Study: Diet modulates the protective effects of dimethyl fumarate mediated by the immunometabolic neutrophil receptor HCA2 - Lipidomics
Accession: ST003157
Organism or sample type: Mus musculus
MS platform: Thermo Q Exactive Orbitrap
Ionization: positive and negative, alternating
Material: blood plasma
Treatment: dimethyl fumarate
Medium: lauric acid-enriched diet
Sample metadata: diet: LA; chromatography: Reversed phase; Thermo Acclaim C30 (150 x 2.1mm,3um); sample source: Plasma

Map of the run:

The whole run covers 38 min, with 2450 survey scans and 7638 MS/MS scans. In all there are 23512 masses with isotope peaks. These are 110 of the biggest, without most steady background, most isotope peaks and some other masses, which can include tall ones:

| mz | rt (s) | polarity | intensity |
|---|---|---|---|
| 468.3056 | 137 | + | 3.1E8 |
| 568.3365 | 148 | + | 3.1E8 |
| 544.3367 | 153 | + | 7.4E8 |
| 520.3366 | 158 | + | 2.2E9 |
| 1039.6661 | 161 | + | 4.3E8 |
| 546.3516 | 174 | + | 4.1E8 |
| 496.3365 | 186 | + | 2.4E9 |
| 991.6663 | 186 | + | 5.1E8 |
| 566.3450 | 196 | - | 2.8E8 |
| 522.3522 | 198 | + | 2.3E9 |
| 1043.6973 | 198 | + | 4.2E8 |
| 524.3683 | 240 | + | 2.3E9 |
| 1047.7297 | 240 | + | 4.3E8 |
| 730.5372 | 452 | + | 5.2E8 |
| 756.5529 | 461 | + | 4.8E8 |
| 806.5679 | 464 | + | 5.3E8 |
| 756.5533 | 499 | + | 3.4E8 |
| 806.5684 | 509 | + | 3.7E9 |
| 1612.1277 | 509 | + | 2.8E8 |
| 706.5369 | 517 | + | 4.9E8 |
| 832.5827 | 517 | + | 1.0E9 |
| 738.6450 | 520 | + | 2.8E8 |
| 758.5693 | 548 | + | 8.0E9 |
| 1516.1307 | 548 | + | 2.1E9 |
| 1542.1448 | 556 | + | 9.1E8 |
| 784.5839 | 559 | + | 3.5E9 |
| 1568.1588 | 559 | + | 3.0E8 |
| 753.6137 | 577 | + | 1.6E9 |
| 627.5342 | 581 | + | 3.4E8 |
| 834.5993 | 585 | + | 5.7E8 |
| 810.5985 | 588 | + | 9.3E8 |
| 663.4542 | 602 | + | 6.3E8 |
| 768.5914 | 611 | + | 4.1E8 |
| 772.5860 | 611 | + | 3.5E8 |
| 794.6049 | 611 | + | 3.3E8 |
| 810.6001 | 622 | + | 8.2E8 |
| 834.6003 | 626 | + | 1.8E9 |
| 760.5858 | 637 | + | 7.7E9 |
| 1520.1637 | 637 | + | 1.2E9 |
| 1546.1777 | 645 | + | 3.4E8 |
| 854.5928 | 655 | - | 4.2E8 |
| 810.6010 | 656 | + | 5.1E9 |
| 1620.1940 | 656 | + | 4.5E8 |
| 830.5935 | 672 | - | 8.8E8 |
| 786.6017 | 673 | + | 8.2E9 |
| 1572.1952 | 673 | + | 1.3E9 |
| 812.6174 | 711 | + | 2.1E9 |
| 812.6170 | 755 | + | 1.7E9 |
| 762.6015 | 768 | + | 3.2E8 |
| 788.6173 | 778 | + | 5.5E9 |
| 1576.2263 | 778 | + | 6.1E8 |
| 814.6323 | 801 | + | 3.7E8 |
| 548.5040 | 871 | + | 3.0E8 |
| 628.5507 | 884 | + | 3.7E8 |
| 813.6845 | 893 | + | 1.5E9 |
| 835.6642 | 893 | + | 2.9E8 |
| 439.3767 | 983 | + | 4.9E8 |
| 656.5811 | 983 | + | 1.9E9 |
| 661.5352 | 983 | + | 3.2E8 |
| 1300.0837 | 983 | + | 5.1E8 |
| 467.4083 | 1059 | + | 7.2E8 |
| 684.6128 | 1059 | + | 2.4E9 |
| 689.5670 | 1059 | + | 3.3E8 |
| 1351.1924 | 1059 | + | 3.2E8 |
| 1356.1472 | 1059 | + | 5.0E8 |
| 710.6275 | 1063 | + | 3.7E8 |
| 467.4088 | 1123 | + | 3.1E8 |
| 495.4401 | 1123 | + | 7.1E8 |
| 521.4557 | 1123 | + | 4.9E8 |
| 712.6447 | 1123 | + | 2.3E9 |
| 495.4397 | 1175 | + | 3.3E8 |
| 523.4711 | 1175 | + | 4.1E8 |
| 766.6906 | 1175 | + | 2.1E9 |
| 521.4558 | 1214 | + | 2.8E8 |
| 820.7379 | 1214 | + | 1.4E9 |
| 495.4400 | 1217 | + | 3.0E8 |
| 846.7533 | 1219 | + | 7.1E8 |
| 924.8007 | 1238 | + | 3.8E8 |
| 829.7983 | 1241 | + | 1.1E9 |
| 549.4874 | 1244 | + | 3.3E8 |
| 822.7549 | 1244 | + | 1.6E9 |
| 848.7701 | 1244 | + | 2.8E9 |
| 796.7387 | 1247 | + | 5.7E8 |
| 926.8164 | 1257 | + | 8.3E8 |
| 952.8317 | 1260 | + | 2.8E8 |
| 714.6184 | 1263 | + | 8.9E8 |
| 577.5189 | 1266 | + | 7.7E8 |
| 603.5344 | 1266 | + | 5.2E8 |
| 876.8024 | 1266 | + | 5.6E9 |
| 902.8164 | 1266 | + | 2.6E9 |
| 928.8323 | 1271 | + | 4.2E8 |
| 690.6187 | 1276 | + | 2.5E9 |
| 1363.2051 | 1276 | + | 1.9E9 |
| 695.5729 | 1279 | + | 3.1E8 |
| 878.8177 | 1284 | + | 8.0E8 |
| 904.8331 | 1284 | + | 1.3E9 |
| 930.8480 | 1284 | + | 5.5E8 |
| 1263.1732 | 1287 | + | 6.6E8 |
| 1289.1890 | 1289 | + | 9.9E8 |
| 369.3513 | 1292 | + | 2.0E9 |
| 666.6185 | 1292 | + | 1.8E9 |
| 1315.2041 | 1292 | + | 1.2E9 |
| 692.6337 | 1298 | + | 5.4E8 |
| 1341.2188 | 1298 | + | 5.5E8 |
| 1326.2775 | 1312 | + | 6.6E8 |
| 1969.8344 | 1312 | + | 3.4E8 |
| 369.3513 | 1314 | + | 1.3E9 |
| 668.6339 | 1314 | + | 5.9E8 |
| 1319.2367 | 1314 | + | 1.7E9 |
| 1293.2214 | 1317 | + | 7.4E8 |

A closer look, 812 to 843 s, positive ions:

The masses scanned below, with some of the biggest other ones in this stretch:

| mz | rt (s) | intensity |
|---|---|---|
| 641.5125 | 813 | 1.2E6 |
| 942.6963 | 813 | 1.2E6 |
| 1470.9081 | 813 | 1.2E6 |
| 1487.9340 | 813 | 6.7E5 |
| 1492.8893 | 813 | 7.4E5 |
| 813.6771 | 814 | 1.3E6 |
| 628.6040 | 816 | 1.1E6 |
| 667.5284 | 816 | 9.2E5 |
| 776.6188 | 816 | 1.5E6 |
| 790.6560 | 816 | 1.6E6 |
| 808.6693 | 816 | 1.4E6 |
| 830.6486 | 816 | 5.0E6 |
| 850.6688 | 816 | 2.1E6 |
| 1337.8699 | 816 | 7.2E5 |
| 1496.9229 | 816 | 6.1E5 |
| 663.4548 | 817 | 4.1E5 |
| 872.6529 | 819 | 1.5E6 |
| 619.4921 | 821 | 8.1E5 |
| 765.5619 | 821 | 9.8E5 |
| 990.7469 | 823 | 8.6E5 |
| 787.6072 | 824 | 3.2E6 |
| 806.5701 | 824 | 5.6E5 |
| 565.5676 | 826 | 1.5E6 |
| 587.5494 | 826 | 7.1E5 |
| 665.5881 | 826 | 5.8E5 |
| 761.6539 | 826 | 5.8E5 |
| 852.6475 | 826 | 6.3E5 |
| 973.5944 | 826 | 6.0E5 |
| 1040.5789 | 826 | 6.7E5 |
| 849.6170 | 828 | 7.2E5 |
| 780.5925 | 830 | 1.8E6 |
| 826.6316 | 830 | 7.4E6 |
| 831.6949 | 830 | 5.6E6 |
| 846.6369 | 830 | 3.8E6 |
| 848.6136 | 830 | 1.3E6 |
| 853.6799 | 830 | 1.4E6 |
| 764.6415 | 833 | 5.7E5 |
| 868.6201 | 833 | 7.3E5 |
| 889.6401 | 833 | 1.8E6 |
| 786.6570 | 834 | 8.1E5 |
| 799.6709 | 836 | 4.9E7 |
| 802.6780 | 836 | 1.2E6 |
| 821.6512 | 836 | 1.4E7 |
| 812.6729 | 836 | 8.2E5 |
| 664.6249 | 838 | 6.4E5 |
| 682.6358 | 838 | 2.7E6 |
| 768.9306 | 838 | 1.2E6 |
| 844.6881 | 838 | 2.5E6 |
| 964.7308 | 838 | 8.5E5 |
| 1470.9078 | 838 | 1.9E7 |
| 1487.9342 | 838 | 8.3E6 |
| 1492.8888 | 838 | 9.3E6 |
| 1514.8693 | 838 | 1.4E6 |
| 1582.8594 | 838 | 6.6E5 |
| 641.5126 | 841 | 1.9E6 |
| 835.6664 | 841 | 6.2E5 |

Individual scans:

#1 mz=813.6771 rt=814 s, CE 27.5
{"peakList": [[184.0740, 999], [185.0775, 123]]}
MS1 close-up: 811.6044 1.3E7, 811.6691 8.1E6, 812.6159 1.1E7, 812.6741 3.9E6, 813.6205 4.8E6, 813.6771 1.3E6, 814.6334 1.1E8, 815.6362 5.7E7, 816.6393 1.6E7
Probably SM 42:3;O2, C47H91N2O6P, as [M+H]+. The selected precursor is its M+2 isotope peak. The spectrum may be mixed.

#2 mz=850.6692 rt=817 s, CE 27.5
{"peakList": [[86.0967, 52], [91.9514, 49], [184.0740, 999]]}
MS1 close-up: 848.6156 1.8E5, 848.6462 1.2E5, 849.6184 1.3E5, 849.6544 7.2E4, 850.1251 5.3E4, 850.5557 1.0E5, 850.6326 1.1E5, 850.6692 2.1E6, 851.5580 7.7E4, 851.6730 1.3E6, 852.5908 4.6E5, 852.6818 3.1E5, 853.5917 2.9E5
Probably PC O-42:5, C50H92NO7P, as [M+H]+.
Peaks:
86.0967 = C5H12N+
184.0740 = C5H15NO4P+

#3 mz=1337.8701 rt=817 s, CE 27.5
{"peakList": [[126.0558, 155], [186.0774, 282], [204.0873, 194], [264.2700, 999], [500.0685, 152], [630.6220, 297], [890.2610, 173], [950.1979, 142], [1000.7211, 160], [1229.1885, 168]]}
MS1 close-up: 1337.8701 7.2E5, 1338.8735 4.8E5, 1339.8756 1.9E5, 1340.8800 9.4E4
Likely formula C68H124N2O23 ([M+H]+, ion C68H125N2O23+). Class: Sphingolipids.
Chance of each structure for C68H124N2O23 [M+H]+:
Gb4Cer d18:1/24:1, CCCCCCCCC=CCCCCCCCCCCCCCC(=O)NC(COC1OC(CO)C(OC2OC(CO)C(OC3OC(CO)C(O)C(OC4OC(CO)C(O)C(O)C4NC(C)=O)C3O)C(O)C2O)C(O)C1O)C(O)C=CCCCCCCCCCCCCC, p=0.43
GA1 d18:1/24:1, CCCCCCCCC=CCCCCCCCCCCCCCC(=O)NC(COC1OC(CO)C(OC2OC(CO)C(OC3OC(CO)C(O)C(OC4OC(CO)C(O)C(O)C4O)C3NC(C)=O)C(O)C2O)C(O)C1O)C(O)C=CCCCCCCCCCCCCC, p=0.07
iGb4Cer d18:1/24:1, CCCCCCCCC=CCCCCCCCCCCCCCC(=O)NC(COC1OC(CO)C(OC2OC(CO)C(O)C(OC3OC(CO)C(O)C(OC4OC(CO)C(O)C(O)C4NC(C)=O)C3O)C2O)C(O)C1O)C(O)C=CCCCCCCCCCCCCC, p=0.07
CCCCCCCCC=CCCCCCCCCCCCCCC(=O)NC(COC1OC(CO)C(OC2OC(COC3OC(CO)C(O)C(O)C3NC(C)=O)C(O)C(OC3OC(CO)C(O)C(O)C3O)C2O)C(O)C1O)C(O)C=CCCCCCCCCCCCCC, p=0.04
not listed, p=0.39
Peaks:
126.0558 = C6H8NO2+
186.0774 = C8H12NO4+
204.0873 = C8H14NO5+
264.2700 = C18H34N+
1000.7211 = C51H102NO17+

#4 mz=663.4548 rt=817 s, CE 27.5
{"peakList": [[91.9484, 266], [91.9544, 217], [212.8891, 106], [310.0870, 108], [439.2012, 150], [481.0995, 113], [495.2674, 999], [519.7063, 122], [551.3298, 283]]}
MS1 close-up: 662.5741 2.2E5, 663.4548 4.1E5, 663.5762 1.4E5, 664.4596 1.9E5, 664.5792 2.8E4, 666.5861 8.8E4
Tentative composition C42H64O4P+. This spectrum alone may not be enough to confirm it.
Chance of each structure for C42H63O4P [M+H]+:
Tris(2,4-di-tert-butylphenyl)phosphate, CC(C)(C)c1ccc(OP(=O)(Oc2ccc(C(C)(C)C)cc2C(C)(C)C)Oc2ccc(C(C)(C)C)cc2C(C)(C)C)c(C(C)(C)C)c1, p=0.49
tris(3,5-ditert-butylphenyl) phosphate, CC(C)(C)c1cc(OP(=O)(Oc2cc(C(C)(C)C)cc(C(C)(C)C)c2)Oc2cc(C(C)(C)C)cc(C(C)(C)C)c2)cc(C(C)(C)C)c1, p=0.05
not listed, p=0.46
Peaks:
495.2674 = C30H40O4P+ (C12H24 lost)
551.3298 = C34H48O4P+ (C8H16 lost)

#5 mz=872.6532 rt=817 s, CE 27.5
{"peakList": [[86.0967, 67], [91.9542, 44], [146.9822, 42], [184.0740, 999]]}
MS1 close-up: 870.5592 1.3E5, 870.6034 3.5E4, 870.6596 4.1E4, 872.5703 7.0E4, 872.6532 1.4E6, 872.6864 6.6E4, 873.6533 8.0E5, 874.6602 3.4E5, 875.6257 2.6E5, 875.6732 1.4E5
Appears at about the same time as scan 2, and the two masses fit one molecule, C50H92NO7P, as [M+H]+ there and [M+Na]+ here. The ion is then C50H92NNaO7P+.
Peaks:
86.0967 = C5H12N+
146.9822 = C2H5NaO4P+

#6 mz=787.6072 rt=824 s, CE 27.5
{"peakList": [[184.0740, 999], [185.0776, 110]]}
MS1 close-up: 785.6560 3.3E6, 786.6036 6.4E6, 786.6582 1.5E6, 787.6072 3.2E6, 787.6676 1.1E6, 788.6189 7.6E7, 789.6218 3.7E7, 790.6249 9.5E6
Ion formula C44H85NO8P+; adduct and structure open. Class: Glycerophospholipids. The selected precursor is its M+1 isotope peak.

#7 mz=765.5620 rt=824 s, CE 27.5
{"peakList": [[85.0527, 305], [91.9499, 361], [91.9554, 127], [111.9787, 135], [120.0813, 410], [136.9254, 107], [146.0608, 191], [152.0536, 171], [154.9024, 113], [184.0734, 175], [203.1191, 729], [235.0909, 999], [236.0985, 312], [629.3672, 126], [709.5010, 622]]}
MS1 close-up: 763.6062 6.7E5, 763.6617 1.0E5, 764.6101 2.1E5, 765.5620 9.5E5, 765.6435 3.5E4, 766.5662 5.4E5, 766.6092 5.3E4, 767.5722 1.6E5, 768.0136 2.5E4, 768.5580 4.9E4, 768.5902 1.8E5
Mass differences fit C4H8 to 709.5010. Fragments with one fitting formula: 120.0813 C8H10N+. Commonly read as 120.0813 (phenylalanine immonium), though other structures fit. No confident formula. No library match.

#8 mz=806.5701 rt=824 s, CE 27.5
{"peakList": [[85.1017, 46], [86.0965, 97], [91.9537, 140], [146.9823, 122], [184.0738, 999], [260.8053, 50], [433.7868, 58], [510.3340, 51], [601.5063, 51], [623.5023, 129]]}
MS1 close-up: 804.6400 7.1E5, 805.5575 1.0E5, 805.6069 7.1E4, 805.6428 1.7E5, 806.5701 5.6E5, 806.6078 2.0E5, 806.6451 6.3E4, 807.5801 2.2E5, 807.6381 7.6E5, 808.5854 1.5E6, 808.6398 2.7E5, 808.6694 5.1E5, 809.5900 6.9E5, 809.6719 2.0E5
Likely formula C46H80NO8P ([M+H]+, ion C46H81NO8P+). Class: Glycerophospholipids.
Peaks:
85.1017 = C6H13+
86.0965 = C5H12N+
184.0738 = C5H15NO4P+
510.3340 = C28H49NO5P+

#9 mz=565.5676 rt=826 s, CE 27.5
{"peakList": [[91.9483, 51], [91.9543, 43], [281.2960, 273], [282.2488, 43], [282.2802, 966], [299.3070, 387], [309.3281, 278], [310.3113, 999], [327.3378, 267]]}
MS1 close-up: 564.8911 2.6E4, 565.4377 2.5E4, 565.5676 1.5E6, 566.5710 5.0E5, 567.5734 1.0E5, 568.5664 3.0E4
[M+H]+ of C36H72N2O2; probably N-[2-(hexadecanoylamino)ethyl]octadecanamide, CCCCCCCCCCCCCCCCCC(=O)NCCNC(=O)CCCCCCCCCCCCCCC or a near isomer. Class: Fatty Acyls.
Peaks:
281.2960 = C18H37N2+
282.2802 = C18H36NO+
299.3070 = C18H39N2O+
309.3281 = C20H41N2+
310.3113 = C20H40NO+
327.3378 = C20H43N2O+

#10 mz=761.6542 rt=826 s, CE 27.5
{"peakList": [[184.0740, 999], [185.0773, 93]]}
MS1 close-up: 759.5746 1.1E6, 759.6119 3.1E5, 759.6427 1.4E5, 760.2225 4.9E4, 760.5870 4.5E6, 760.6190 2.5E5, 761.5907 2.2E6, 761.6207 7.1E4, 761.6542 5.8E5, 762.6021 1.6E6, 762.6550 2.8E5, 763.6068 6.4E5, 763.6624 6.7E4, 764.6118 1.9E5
Likely formula C43H89N2O6P ([M+H]+, ion C43H90N2O6P+). The spectrum may be mixed.
Peaks:
184.0740 = C5H15NO4P+

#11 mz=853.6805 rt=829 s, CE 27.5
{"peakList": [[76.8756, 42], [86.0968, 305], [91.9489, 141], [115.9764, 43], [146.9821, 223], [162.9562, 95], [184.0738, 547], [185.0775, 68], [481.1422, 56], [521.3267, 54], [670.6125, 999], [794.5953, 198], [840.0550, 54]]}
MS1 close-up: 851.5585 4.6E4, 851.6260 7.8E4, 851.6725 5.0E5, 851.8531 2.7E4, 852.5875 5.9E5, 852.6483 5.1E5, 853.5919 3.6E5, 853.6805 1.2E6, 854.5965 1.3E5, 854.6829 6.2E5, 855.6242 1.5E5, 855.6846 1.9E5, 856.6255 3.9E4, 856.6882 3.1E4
Tentative composition C47H95N2NaO7P+. Another ion of the same compound would help confirm this.
Peaks:
86.0968 = C5H12N+
146.9821 = C2H5NaO4P+

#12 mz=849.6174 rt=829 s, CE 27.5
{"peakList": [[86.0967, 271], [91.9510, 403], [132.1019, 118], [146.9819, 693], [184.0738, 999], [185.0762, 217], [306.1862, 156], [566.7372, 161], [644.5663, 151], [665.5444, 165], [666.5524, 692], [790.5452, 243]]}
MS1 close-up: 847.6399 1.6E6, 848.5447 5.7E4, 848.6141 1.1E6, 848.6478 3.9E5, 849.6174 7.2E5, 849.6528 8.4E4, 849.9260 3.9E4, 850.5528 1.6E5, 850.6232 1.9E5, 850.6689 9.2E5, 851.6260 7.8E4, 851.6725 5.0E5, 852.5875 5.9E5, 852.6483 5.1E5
Mass differences fit C3H9N to 790.5452. Fragments with one fitting formula: 86.0967 C5H12N+. No confident formula. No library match.

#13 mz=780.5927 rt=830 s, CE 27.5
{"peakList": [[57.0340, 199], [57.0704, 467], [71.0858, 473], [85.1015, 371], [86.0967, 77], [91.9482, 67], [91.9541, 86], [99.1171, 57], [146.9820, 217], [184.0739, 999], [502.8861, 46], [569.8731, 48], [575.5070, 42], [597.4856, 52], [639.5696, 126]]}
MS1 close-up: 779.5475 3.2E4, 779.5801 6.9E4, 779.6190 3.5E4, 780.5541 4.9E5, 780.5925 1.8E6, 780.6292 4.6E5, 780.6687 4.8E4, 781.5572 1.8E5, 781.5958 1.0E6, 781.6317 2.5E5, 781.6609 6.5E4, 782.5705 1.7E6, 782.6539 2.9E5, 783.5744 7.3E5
Tentative composition C45H83NO7P+. Class: Glycerophospholipids.
Peaks:
57.0340 = C3H5O+
57.0704 = C4H9+
71.0858 = C5H11+
85.1015 = C6H13+
86.0967 = C5H12N+
99.1171 = C7H15+
184.0739 = C5H15NO4P+
575.5070 = C37H67O4+
639.5696 = C43H75O3+ (C2H8NO4P lost)

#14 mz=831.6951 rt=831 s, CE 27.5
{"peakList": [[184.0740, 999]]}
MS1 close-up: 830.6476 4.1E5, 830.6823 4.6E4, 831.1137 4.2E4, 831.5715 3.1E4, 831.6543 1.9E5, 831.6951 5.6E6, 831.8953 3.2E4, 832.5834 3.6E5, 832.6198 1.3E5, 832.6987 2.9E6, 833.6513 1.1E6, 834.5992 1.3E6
Tentative composition C47H96N2O7P+. Another ion of the same compound would help confirm this.
Peaks:
184.0740 = C5H15NO4P+

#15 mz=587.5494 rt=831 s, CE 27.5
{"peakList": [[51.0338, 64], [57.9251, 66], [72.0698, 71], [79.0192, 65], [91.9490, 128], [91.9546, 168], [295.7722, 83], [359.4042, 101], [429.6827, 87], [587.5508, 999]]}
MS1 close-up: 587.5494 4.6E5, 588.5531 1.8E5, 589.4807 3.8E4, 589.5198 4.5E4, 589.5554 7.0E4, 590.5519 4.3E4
Elutes with scan 9, and the two masses fit one molecule, C36H72N2O2, as [M+H]+ there and [M+Na]+ here. That would make the ion C36H72N2NaO2+.

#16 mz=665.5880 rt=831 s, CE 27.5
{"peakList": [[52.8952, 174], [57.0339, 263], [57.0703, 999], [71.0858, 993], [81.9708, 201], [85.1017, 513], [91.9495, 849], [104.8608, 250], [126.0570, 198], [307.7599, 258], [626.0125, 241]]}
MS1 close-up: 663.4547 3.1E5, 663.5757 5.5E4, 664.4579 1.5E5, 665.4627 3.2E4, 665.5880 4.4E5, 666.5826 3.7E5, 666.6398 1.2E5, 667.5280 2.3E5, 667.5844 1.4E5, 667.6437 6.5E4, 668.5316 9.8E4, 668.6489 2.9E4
Fragments with one fitting formula: 85.1017 C6H13+, 71.0858 C5H11+, 57.0703 C4H9+, 57.0339 C3H5O+. No confident formula. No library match.

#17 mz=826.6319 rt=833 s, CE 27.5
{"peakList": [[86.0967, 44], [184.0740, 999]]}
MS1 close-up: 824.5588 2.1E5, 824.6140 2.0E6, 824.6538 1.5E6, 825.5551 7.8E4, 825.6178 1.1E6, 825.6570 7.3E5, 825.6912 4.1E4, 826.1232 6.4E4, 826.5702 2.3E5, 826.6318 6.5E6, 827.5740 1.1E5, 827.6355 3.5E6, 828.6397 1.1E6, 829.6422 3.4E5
Tentative composition C47H89NO8P+.
Peaks:
86.0967 = C5H12N+
184.0740 = C5H15NO4P+

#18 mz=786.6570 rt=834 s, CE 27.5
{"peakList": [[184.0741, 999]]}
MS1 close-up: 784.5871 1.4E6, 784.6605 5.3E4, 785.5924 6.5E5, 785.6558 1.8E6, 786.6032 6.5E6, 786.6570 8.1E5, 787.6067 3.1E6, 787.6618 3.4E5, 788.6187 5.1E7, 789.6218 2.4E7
Probably SM 40:2;O2, C45H89N2O6P, as [M+H]+. The selected precursor is its M+1 isotope peak. The spectrum may be mixed.

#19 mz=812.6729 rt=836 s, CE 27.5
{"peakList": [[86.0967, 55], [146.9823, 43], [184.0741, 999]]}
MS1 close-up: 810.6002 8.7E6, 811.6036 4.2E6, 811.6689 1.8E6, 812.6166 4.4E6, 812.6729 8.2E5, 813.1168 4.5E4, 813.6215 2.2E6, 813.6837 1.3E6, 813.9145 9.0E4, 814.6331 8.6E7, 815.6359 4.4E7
Probably SM 42:3;O2, C47H91N2O6P, as [M+H]+. The selected precursor is its M+1 isotope peak. The spectrum may be mixed.

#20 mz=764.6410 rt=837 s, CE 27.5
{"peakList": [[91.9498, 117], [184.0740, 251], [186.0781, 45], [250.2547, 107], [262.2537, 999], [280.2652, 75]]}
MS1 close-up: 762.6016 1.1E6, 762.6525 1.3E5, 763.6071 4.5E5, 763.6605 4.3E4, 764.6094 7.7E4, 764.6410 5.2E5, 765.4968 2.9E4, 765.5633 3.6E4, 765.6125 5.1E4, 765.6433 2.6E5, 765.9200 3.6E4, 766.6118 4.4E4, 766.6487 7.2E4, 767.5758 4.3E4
Probably HexCer 40:2;O2, C46H87NO8, as [M+H-H2O]+.
Peaks:
250.2547 = C17H32N+
262.2537 = C18H32N+
280.2652 = C18H34NO+

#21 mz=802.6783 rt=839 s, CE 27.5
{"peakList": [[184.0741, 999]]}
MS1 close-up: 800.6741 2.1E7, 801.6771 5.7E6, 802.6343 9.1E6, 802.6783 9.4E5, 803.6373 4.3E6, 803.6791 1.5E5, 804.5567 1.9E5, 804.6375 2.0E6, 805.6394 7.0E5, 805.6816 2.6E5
Tentatively the lipid SM 40:2;O2 (C45H89N2O6P, [M+NH4]+). Another ion of the same compound would help confirm this. The spectrum may be mixed.
Peaks:
184.0741 = C5H15NO4P+

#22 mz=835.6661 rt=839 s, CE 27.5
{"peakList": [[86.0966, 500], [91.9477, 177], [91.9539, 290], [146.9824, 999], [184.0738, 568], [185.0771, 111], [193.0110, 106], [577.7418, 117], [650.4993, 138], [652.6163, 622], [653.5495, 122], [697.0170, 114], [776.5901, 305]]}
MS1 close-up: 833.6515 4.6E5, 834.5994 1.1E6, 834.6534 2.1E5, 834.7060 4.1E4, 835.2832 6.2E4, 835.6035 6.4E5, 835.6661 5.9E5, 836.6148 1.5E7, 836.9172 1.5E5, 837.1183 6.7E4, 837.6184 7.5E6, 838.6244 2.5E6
Lipid SM 42:2;O2 (C47H93N2O6P, [M+Na]+); chains and positions are not fixed. Another ion of the same compound would help confirm this.
Peaks:
86.0966 = C5H12N+
146.9824 = C2H5NaO4P+
776.5901 = C44H84NNaO6P+ (C3H9N lost)

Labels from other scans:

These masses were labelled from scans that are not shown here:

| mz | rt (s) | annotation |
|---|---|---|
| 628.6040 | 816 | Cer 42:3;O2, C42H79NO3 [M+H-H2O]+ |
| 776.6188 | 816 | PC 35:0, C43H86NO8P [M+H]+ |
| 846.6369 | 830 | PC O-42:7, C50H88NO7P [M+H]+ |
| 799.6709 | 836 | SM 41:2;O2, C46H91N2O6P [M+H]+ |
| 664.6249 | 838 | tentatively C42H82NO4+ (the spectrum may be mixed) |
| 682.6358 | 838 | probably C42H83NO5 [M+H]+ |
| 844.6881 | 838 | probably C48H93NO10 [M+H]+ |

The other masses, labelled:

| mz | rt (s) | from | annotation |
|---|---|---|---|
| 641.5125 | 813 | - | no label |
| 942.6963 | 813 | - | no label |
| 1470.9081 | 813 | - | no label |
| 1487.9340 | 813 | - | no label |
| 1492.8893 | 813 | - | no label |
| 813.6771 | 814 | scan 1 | perhaps an isotope peak of C47H92N2O6P+ |
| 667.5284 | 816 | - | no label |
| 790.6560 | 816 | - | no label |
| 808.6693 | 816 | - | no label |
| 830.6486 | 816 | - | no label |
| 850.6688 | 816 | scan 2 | likely PC O-42:5, C50H92NO7P [M+H]+ |
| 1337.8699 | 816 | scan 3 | probably C68H124N2O23 [M+H]+ |
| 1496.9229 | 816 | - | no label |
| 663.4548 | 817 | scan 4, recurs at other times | tentatively C42H64O4P+ (perhaps background, or a peak's tail) |
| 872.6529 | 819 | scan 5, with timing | probably [M+Na]+ of the molecule that gives 850.6688 (likely PC O-42:5) |
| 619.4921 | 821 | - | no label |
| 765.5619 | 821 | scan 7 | no label |
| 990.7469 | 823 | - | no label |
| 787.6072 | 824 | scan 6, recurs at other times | perhaps an isotope peak of C44H85NO8P+ (perhaps background, or a peak's tail) |
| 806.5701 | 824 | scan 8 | probably C46H80NO8P [M+H]+ |
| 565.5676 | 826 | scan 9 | likely N-[2-(hexadecanoylamino)ethyl]octadecanamide or an isomer, C36H72N2O2 [M+H]+, usually a lab contaminant |
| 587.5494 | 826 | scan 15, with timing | probably [M+Na]+ of the molecule that gives 565.5676 (likely N-[2-(hexadecanoylamino)ethyl]octadecanamide or an isomer), usually a lab contaminant |
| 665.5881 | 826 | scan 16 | no label |
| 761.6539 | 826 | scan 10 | probably C43H89N2O6P [M+H]+ (the spectrum may be mixed) |
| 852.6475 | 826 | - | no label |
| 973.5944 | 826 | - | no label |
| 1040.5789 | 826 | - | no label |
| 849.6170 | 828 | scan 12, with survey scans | probably an isotope peak of 848.6136 |
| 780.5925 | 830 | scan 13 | tentatively C45H83NO7P+ |
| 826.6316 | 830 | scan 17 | tentatively C47H89NO8P+ |
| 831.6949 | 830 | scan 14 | tentatively C47H96N2O7P+ |
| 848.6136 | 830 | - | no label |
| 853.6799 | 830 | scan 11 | tentatively C47H95N2NaO7P+ |
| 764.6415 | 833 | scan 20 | likely HexCer 40:2;O2, C46H87NO8 [M+H-H2O]+ |
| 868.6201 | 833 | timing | probably [M+Na]+ of the molecule that gives 846.6369 (PC O-42:7) |
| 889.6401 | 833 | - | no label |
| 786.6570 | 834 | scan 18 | perhaps an isotope peak of C45H90N2O6P+ |
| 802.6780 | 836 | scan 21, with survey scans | probably an isotope peak of 799.6709, and not the ion that its scan alone suggests |
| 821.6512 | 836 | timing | probably [M+Na]+ of the molecule that gives 799.6709 (SM 41:2;O2) |
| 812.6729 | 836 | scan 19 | perhaps an isotope peak of C47H92N2O6P+ |
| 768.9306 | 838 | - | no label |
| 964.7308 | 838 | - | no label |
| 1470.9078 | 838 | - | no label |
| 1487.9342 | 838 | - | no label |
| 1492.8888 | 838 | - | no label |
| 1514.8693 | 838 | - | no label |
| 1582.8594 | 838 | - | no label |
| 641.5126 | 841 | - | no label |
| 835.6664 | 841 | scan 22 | likely SM 42:2;O2, C47H93N2O6P [M+Na]+ |

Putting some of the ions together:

- At 816 s, 2 masses probably come from one molecule, likely PC O-42:5 (C50H92NO7P): 850.6688 [M+H]+ and 872.6529 [M+Na]+.
- At 826 s, 2 masses probably come from one molecule, likely N-[2-(hexadecanoylamino)ethyl]octadecanamide or an isomer (C36H72N2O2), usually a lab contaminant: 565.5676 [M+H]+ and 587.5494 [M+Na]+.
- At 830 s, 2 masses probably come from one molecule, PC O-42:7 (C50H88NO7P): 846.6369 [M+H]+ and 868.6201 [M+Na]+.
- At 836 s, 2 masses probably come from one molecule, SM 41:2;O2 (C46H91N2O6P): 799.6709 [M+H]+ and 821.6512 [M+Na]+.